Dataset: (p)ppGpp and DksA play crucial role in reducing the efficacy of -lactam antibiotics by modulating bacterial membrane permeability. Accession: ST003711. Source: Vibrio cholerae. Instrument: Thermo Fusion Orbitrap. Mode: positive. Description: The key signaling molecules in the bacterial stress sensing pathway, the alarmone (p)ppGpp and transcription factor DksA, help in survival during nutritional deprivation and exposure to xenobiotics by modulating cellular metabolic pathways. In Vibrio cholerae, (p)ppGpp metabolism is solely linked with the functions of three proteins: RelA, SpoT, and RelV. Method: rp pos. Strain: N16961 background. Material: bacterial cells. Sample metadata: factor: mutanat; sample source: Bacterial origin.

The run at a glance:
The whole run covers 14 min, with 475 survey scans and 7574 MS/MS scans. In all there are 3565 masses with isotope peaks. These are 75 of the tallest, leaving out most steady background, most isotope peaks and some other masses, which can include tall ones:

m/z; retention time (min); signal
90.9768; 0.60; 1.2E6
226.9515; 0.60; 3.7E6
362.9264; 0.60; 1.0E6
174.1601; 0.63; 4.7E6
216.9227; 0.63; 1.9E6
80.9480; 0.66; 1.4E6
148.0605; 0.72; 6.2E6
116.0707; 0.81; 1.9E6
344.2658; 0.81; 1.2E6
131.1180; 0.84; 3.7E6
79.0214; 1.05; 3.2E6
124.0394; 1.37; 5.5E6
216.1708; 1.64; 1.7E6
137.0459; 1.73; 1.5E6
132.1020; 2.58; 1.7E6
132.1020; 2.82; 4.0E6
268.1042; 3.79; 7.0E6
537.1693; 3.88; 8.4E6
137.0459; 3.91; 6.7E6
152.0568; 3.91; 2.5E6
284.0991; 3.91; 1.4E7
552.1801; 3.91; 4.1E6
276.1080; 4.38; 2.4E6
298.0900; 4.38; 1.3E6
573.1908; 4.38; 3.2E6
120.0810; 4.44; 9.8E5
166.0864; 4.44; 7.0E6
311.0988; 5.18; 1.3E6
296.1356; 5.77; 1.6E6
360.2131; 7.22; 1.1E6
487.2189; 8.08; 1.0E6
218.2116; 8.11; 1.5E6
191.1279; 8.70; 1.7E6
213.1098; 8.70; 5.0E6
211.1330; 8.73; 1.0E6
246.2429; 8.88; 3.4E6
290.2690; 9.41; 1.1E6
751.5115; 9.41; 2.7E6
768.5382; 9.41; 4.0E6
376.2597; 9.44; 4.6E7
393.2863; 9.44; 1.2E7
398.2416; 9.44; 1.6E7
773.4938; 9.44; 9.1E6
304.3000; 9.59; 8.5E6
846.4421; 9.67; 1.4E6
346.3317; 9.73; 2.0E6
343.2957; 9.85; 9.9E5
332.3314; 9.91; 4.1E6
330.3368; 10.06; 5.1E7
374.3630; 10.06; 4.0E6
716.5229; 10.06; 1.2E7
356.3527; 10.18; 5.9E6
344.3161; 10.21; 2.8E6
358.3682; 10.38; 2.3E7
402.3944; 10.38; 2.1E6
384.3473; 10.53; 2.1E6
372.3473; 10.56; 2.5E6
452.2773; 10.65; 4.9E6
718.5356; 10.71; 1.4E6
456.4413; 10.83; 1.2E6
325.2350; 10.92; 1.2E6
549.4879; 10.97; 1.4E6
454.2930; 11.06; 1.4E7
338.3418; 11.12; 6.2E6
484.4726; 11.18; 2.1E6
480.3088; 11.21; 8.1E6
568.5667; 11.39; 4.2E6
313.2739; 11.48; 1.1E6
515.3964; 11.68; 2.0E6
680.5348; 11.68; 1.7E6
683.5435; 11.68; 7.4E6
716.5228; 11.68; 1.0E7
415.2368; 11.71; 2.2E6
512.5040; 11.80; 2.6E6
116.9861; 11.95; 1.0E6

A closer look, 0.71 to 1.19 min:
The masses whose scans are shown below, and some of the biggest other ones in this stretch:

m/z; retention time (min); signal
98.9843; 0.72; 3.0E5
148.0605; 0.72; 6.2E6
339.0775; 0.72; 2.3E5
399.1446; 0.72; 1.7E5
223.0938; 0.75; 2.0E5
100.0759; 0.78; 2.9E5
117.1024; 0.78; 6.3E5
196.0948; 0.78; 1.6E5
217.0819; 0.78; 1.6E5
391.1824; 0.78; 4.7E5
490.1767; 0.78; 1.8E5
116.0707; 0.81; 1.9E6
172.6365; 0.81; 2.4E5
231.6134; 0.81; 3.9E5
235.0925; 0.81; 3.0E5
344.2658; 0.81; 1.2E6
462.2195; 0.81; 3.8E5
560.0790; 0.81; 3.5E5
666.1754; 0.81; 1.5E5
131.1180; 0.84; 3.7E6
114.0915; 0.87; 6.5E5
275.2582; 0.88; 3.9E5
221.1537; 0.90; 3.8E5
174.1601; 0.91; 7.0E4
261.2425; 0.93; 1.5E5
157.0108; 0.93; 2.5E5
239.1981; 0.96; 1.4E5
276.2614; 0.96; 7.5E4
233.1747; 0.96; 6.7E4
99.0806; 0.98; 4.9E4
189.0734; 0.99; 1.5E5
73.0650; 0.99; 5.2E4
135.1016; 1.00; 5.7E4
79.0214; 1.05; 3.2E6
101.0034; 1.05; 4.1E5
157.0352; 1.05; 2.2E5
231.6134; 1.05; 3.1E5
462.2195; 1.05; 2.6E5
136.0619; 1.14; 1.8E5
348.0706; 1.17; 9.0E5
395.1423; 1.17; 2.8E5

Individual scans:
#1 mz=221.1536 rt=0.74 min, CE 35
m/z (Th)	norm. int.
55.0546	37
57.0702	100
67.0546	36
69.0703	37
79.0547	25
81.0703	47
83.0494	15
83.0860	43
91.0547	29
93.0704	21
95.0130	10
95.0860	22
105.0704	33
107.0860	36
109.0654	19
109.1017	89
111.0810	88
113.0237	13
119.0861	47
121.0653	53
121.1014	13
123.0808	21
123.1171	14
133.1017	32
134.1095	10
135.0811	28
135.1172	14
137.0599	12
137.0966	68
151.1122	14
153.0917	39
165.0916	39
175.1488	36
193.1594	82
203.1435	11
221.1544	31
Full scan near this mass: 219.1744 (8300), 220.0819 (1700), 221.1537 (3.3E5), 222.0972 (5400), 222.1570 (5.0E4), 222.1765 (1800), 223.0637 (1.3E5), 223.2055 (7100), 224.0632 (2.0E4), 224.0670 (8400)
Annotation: Composition C14H21O2+; not identified further. Estimated probability 1.00.
Peak formulas, by exact mass:
  221.1544 = C14H21O2+ precursor
  203.1435 = C14H19O+ loss of H2O
  193.1594 = C13H21O+ loss of CO
  175.1488 = C13H19+ loss of CH2O2
  165.0916 = C10H13O2+ loss of C4H8
  153.0917 = C9H13O2+ loss of C5H8
  151.1122 = C10H15O+ loss of C4H6O
  137.0966 = C9H13O+ loss of C5H8O
  137.0599 = C8H9O2+ loss of C6H12
  135.1172 = C10H15+ loss of C4H6O2
  135.0811 = C9H11O+ loss of C5H10O
  134.1095 = C10H14+•
  133.1017 = C10H13+ loss of C4H8O2
  123.1171 = C9H15+ loss of C5H6O2
  123.0808 = C8H11O+ loss of C6H10O
  121.1014 = C9H13+
  121.0653 = C8H9O+
  119.0861 = C9H11+
  111.0810 = C7H11O+
  109.1017 = C8H13+
  109.0654 = C7H9O+
  107.0860 = C8H11+
  105.0704 = C8H9+
  95.0860 = C7H11+
  95.0130 = C5H3O2+
  93.0704 = C7H9+
  91.0547 = C7H7+
  83.0860 = C6H11+
  83.0494 = C5H7O+
  81.0703 = C6H9+
  79.0547 = C6H7+
  69.0703 = C5H9+
  67.0546 = C5H7+
  57.0702 = C4H9+
  55.0546 = C4H7+

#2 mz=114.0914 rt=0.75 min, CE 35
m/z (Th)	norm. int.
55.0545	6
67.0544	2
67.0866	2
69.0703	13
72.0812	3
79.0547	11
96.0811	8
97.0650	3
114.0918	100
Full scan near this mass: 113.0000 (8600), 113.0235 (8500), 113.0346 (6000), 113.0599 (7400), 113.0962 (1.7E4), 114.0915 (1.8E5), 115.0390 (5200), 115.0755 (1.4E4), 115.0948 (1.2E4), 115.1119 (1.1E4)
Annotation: Composition C6H12NO+; not identified further. May be an in-source fragment. Estimated probability 1.00.
Peak formulas, by exact mass:
  114.0918 = C6H12NO+ precursor
  97.0650 = C6H9O+ loss of NH3
  96.0811 = C6H10N+ loss of H2O
  79.0547 = C6H7+ loss of H2O + NH3
  72.0812 = C4H10N+ loss of C2H2O
  69.0703 = C5H9+ loss of CH3NO
  67.0544 = C5H7+ loss of CH5NO
  55.0545 = C4H7+ loss of C2H5NO

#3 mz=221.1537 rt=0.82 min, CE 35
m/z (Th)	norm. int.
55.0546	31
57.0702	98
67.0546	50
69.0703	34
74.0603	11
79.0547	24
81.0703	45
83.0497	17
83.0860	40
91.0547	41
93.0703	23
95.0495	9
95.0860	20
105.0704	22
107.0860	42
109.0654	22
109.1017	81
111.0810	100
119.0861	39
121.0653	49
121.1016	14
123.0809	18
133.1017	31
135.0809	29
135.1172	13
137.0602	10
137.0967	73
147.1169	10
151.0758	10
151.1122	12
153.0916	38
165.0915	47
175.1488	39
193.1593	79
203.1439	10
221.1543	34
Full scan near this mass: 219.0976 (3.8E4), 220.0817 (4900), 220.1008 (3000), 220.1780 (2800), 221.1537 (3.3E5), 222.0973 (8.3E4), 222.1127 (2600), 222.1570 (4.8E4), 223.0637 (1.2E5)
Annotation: Composition C14H21O2+; not identified further. Estimated probability 1.00.
Peak formulas, by exact mass:
  221.1543 = C14H21O2+ precursor
  203.1439 = C14H19O+ loss of H2O
  193.1593 = C13H21O+ loss of CO
  175.1488 = C13H19+ loss of CH2O2
  165.0915 = C10H13O2+ loss of C4H8
  153.0916 = C9H13O2+ loss of C5H8
  151.1122 = C10H15O+ loss of C4H6O
  151.0758 = C9H11O2+ loss of C5H10
  147.1169 = C11H15+ loss of C3H6O2
  137.0967 = C9H13O+ loss of C5H8O
  137.0602 = C8H9O2+ loss of C6H12
  135.1172 = C10H15+ loss of C4H6O2
  135.0809 = C9H11O+ loss of C5H10O
  133.1017 = C10H13+ loss of C4H8O2
  123.0809 = C8H11O+ loss of C6H10O
  121.1016 = C9H13+
  121.0653 = C8H9O+
  119.0861 = C9H11+
  111.0810 = C7H11O+
  109.1017 = C8H13+
  109.0654 = C7H9O+
  107.0860 = C8H11+
  105.0704 = C8H9+
  95.0860 = C7H11+
  95.0495 = C6H7O+
  93.0703 = C7H9+
  91.0547 = C7H7+
  83.0860 = C6H11+
  83.0497 = C5H7O+
  81.0703 = C6H9+
  79.0547 = C6H7+
  69.0703 = C5H9+
  67.0546 = C5H7+
  57.0702 = C4H9+
  55.0546 = C4H7+

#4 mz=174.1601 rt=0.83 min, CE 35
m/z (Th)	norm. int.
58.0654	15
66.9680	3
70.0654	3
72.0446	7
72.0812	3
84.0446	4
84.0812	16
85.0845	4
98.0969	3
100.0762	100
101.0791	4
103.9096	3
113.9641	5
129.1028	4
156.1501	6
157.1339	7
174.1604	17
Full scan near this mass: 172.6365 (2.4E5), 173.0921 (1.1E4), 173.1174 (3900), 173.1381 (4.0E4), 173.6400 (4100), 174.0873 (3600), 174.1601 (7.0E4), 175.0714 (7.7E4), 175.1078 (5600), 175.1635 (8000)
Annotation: Composition C8H20N3O+; not identified further. Estimated probability 1.00. Class: Carboxylic acids and derivatives.
Peak formulas, by exact mass:
  174.1604 = C8H20N3O+ precursor
  157.1339 = C8H17N2O+ loss of NH3
  156.1501 = C8H18N3+ loss of H2O
  129.1028 = C6H13N2O+ loss of C2H7N
  100.0762 = C5H10NO+ loss of C3H10N2
  84.0812 = C5H10N+ loss of C3H10N2O
  72.0446 = C3H6NO+
  58.0654 = C3H8N+

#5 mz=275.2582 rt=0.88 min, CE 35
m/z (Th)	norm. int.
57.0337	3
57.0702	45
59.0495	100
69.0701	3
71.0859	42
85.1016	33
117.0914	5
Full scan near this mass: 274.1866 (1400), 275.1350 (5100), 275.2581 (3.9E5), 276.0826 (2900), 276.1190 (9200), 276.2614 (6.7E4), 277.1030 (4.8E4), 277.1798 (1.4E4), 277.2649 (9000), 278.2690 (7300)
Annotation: Likely formula C16H34O3 ([M+H]+, ion C16H35O3+). Estimated probability 0.99.
Possible structures for C16H34O3 [M+H]+ (probability):
  11% 1-(1-decoxypropan-2-yloxy)propan-2-ol, CCCCCCCCCCOCC(C)OCC(C)O
  8% CC(C)CCCC(C)CCOCC(C)OCC(C)O (in silico)
  81% none of these
Peak formulas, by exact mass:
  117.0914 = C6H13O2+
  85.1016 = C6H13+
  71.0859 = C5H11+
  59.0495 = C3H7O+
  57.0702 = C4H9+

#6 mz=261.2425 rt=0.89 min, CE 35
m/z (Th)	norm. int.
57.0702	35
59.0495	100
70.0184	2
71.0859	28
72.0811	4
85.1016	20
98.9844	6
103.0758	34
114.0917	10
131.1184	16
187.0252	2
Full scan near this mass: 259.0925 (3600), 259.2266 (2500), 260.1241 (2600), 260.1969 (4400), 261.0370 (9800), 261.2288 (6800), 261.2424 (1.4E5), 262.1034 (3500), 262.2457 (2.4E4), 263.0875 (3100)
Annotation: Likely formula C15H32O3 ([M+H]+, ion C15H33O3+). Estimated probability 0.95. Class: Organooxygen compounds.
Possible structures for C15H32O3 [M+H]+ (probability):
  45% 1-[2-(2-methoxyethoxy)ethoxy]decane, CCCCCCCCCCOCCOCCOC
  55% none of these
Peak formulas, by exact mass:
  103.0758 = C5H11O2+
  85.1016 = C6H13+
  71.0859 = C5H11+
  59.0495 = C3H7O+
  57.0702 = C4H9+

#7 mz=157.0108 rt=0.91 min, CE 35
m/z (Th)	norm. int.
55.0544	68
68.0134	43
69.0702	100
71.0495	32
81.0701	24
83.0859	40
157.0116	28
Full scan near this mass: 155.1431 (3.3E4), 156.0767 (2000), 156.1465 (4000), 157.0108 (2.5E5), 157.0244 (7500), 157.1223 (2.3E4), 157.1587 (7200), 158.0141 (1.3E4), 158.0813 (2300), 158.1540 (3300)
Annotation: Unassigned.

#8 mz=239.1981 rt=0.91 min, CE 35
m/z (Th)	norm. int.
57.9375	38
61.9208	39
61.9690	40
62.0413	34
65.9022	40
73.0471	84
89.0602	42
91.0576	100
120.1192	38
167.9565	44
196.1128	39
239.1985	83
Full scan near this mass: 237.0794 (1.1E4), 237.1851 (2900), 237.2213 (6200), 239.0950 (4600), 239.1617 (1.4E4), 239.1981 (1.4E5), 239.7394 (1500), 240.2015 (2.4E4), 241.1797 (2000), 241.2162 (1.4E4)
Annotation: Reads as siloxane background ion. A better scan would help confirm this. Estimated probability 0.93.

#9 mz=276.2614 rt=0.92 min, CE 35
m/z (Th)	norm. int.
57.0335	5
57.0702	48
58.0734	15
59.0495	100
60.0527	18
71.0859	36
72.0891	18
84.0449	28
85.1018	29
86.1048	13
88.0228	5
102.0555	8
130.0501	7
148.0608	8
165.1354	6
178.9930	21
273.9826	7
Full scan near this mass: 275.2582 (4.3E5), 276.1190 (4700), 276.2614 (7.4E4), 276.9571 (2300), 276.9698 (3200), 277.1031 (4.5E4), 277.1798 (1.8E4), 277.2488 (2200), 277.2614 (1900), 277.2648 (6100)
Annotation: Likely formula C16H34O3 ([M+H]+, ion C16H35O3+). What was isolated is the M+1 isotope of that ion. Estimated probability 0.92.

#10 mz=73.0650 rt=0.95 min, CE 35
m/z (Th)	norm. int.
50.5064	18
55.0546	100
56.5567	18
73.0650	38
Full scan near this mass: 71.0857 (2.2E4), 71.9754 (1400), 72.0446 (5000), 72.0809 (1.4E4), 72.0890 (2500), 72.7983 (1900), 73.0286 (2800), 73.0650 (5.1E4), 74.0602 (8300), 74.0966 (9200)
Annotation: Composition C4H9O+; not identified further. A better scan would help confirm this. Estimated probability 0.97.
Possible structures for C4H8O [M+H]+ (probability):
  13% 2-methylpropanal, CC(C)C=O
  6% Butanone, CCC(C)=O
  3% Butanal, CCCC=O
  78% none of these
Peak formulas, by exact mass:
  73.0650 = C4H9O+ precursor
  55.0546 = C4H7+ loss of H2O

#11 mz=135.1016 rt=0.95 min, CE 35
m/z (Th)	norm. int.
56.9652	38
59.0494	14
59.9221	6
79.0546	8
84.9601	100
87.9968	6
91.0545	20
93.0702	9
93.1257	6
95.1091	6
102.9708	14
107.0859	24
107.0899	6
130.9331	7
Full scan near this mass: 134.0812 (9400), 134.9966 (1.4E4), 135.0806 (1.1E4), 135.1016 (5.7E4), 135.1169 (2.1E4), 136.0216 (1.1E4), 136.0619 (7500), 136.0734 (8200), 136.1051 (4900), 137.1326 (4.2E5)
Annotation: Tentative composition C6H15O3+. Some main peaks are unassigned, so the spectrum may be mixed.

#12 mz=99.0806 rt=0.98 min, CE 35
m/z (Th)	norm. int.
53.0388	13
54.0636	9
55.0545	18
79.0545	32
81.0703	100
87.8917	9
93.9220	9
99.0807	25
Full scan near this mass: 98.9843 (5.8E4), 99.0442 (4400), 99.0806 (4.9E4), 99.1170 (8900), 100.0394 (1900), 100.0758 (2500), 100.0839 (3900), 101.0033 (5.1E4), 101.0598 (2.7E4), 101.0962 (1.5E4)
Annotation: Likely formula C6H10O ([M+H]+, ion C6H11O+). Estimated probability 0.76. The spectrum may be mixed.
Possible structures for C6H10O [M+H]+ (probability):
  21% Cyclohexanone, O=C1CCCCC1
  8% 3-methylcyclopentanone, CC1CCC(=O)C1
  7% 4-hexen-3-one, CC=CC(=O)CC
  64% none of these
Peak formulas, by exact mass:
  99.0807 = C6H11O+ precursor
  81.0703 = C6H9+ loss of H2O
  55.0545 = C4H7+ loss of C2H4O
  53.0388 = C4H5+ loss of C2H6O

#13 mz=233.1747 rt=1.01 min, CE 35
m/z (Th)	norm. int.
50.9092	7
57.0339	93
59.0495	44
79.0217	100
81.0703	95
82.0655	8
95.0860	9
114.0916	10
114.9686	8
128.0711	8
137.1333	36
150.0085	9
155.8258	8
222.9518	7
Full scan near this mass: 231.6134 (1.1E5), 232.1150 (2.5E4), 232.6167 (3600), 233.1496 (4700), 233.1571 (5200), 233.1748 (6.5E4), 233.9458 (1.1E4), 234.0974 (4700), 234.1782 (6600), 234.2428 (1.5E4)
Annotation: Tentative composition C12H25O4+. Estimated probability 0.86.
Peak formulas, by exact mass:
  137.1333 = C10H17+
  95.0860 = C7H11+
  81.0703 = C6H9+
  59.0495 = C3H7O+
  57.0339 = C3H5O+

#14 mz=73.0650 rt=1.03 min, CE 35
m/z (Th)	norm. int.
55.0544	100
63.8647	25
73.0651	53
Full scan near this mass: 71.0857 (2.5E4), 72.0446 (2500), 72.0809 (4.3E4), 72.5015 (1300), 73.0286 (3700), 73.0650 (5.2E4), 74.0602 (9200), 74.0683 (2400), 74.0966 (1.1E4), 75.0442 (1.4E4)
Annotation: Likely formula C4H8O ([M+H]+, ion C4H9O+). Estimated probability 0.89. Class: Organooxygen compounds. A better scan would help confirm this.
Possible structures for C4H8O [M+H]+ (probability):
  29% Butanone, CCC(C)=O
  8% 2-methylpropanal, CC(C)C=O
  6% 3-Buten-1-ol, C=CCCO
  5% Cyclobutanol, OC1CCC1
  52% none of these
Peak formulas, by exact mass:
  73.0651 = C4H9O+ precursor
  55.0544 = C4H7+ loss of H2O

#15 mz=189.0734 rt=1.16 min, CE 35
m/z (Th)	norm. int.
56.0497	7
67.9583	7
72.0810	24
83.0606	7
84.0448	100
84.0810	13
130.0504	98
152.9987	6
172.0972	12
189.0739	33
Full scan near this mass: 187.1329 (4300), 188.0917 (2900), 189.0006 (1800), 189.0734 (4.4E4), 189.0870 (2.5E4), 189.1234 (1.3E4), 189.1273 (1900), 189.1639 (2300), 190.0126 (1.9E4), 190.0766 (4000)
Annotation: By mass alone: 130.0504 C5H8NO3+, 84.0810 C5H10N+, 84.0448 C4H6NO+, 83.0606 C4H7N2+, 56.0497 C3H6N+. The spectrum may be mixed.

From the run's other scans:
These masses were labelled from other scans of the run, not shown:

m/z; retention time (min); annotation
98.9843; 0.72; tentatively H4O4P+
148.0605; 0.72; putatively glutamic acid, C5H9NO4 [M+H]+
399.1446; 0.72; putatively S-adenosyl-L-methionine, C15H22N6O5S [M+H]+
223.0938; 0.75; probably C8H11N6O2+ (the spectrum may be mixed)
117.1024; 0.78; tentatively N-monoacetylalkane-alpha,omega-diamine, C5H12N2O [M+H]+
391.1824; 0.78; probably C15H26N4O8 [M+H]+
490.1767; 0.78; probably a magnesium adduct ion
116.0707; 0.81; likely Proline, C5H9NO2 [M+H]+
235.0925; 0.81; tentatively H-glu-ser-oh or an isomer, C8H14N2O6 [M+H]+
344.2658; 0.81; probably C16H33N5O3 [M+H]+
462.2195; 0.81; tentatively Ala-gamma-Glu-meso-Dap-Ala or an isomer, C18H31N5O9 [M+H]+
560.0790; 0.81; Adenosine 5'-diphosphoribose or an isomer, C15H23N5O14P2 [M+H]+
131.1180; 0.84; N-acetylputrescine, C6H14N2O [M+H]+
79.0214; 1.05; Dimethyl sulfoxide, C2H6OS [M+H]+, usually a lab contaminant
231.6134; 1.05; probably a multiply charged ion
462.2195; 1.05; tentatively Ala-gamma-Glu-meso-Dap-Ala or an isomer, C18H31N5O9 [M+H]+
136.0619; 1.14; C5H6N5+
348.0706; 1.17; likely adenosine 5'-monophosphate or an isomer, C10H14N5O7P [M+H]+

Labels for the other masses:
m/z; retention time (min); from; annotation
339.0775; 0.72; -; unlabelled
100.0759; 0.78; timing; probably [M+H-NH3]+ of the molecule that gives 117.1024 (tentatively N-monoacetylalkane-alpha,omega-diamine)
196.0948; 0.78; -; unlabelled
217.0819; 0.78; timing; probably [M+H-H2O]+ of the molecule that gives 235.0925 (tentatively H-glu-ser-oh or an isomer)
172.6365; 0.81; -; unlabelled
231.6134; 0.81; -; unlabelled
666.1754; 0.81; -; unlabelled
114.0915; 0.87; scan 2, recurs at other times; C6H12NO+ (perhaps background, or a peak's tail)
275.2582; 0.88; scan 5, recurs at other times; probably C16H34O3 [M+H]+ (perhaps background, or a peak's tail)
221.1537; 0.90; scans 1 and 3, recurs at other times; C14H21O2+ (perhaps background, or a peak's tail)
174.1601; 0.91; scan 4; C8H20N3O+
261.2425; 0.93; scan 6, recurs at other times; probably C15H32O3 [M+H]+ (perhaps background, or a peak's tail)
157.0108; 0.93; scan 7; unlabelled
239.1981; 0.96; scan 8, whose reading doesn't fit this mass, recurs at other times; unlabelled (perhaps background, or a peak's tail)
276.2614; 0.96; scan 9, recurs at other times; perhaps an isotope peak of C16H35O3+ (perhaps background, or a peak's tail)
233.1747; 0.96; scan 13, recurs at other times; tentatively C12H25O4+ (perhaps background, or a peak's tail)
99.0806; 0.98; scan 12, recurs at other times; probably C6H10O [M+H]+ (the spectrum may be mixed) (perhaps background, or a peak's tail)
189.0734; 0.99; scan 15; unlabelled
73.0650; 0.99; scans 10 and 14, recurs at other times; probably C4H8O [M+H]+ (perhaps background, or a peak's tail)
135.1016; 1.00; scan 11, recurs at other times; tentatively C6H15O3+ (the spectrum may be mixed) (perhaps background, or a peak's tail)
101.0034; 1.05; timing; probably [M+Na]+ of the molecule that gives 79.0214 (Dimethyl sulfoxide), usually a lab contaminant
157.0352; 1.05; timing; probably [2M+H]+ of the molecule that gives 79.0214 (Dimethyl sulfoxide), usually a lab contaminant
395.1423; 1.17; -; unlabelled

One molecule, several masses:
- At 0.78 min, 2 masses probably come from one molecule, tentatively N-monoacetylalkane-alpha,omega-diamine (C5H12N2O): 117.1024 [M+H]+ and 100.0759 [M+H-NH3]+.
- At 0.81 min, 2 masses probably come from one molecule, tentatively H-glu-ser-oh or an isomer (C8H14N2O6): 235.0925 [M+H]+ and 217.0819 [M+H-H2O]+.
- At 1.05 min, 3 masses probably come from one molecule, Dimethyl sulfoxide (C2H6OS), usually a lab contaminant: 79.0214 [M+H]+, 101.0034 [M+Na]+ and 157.0352 [2M+H]+.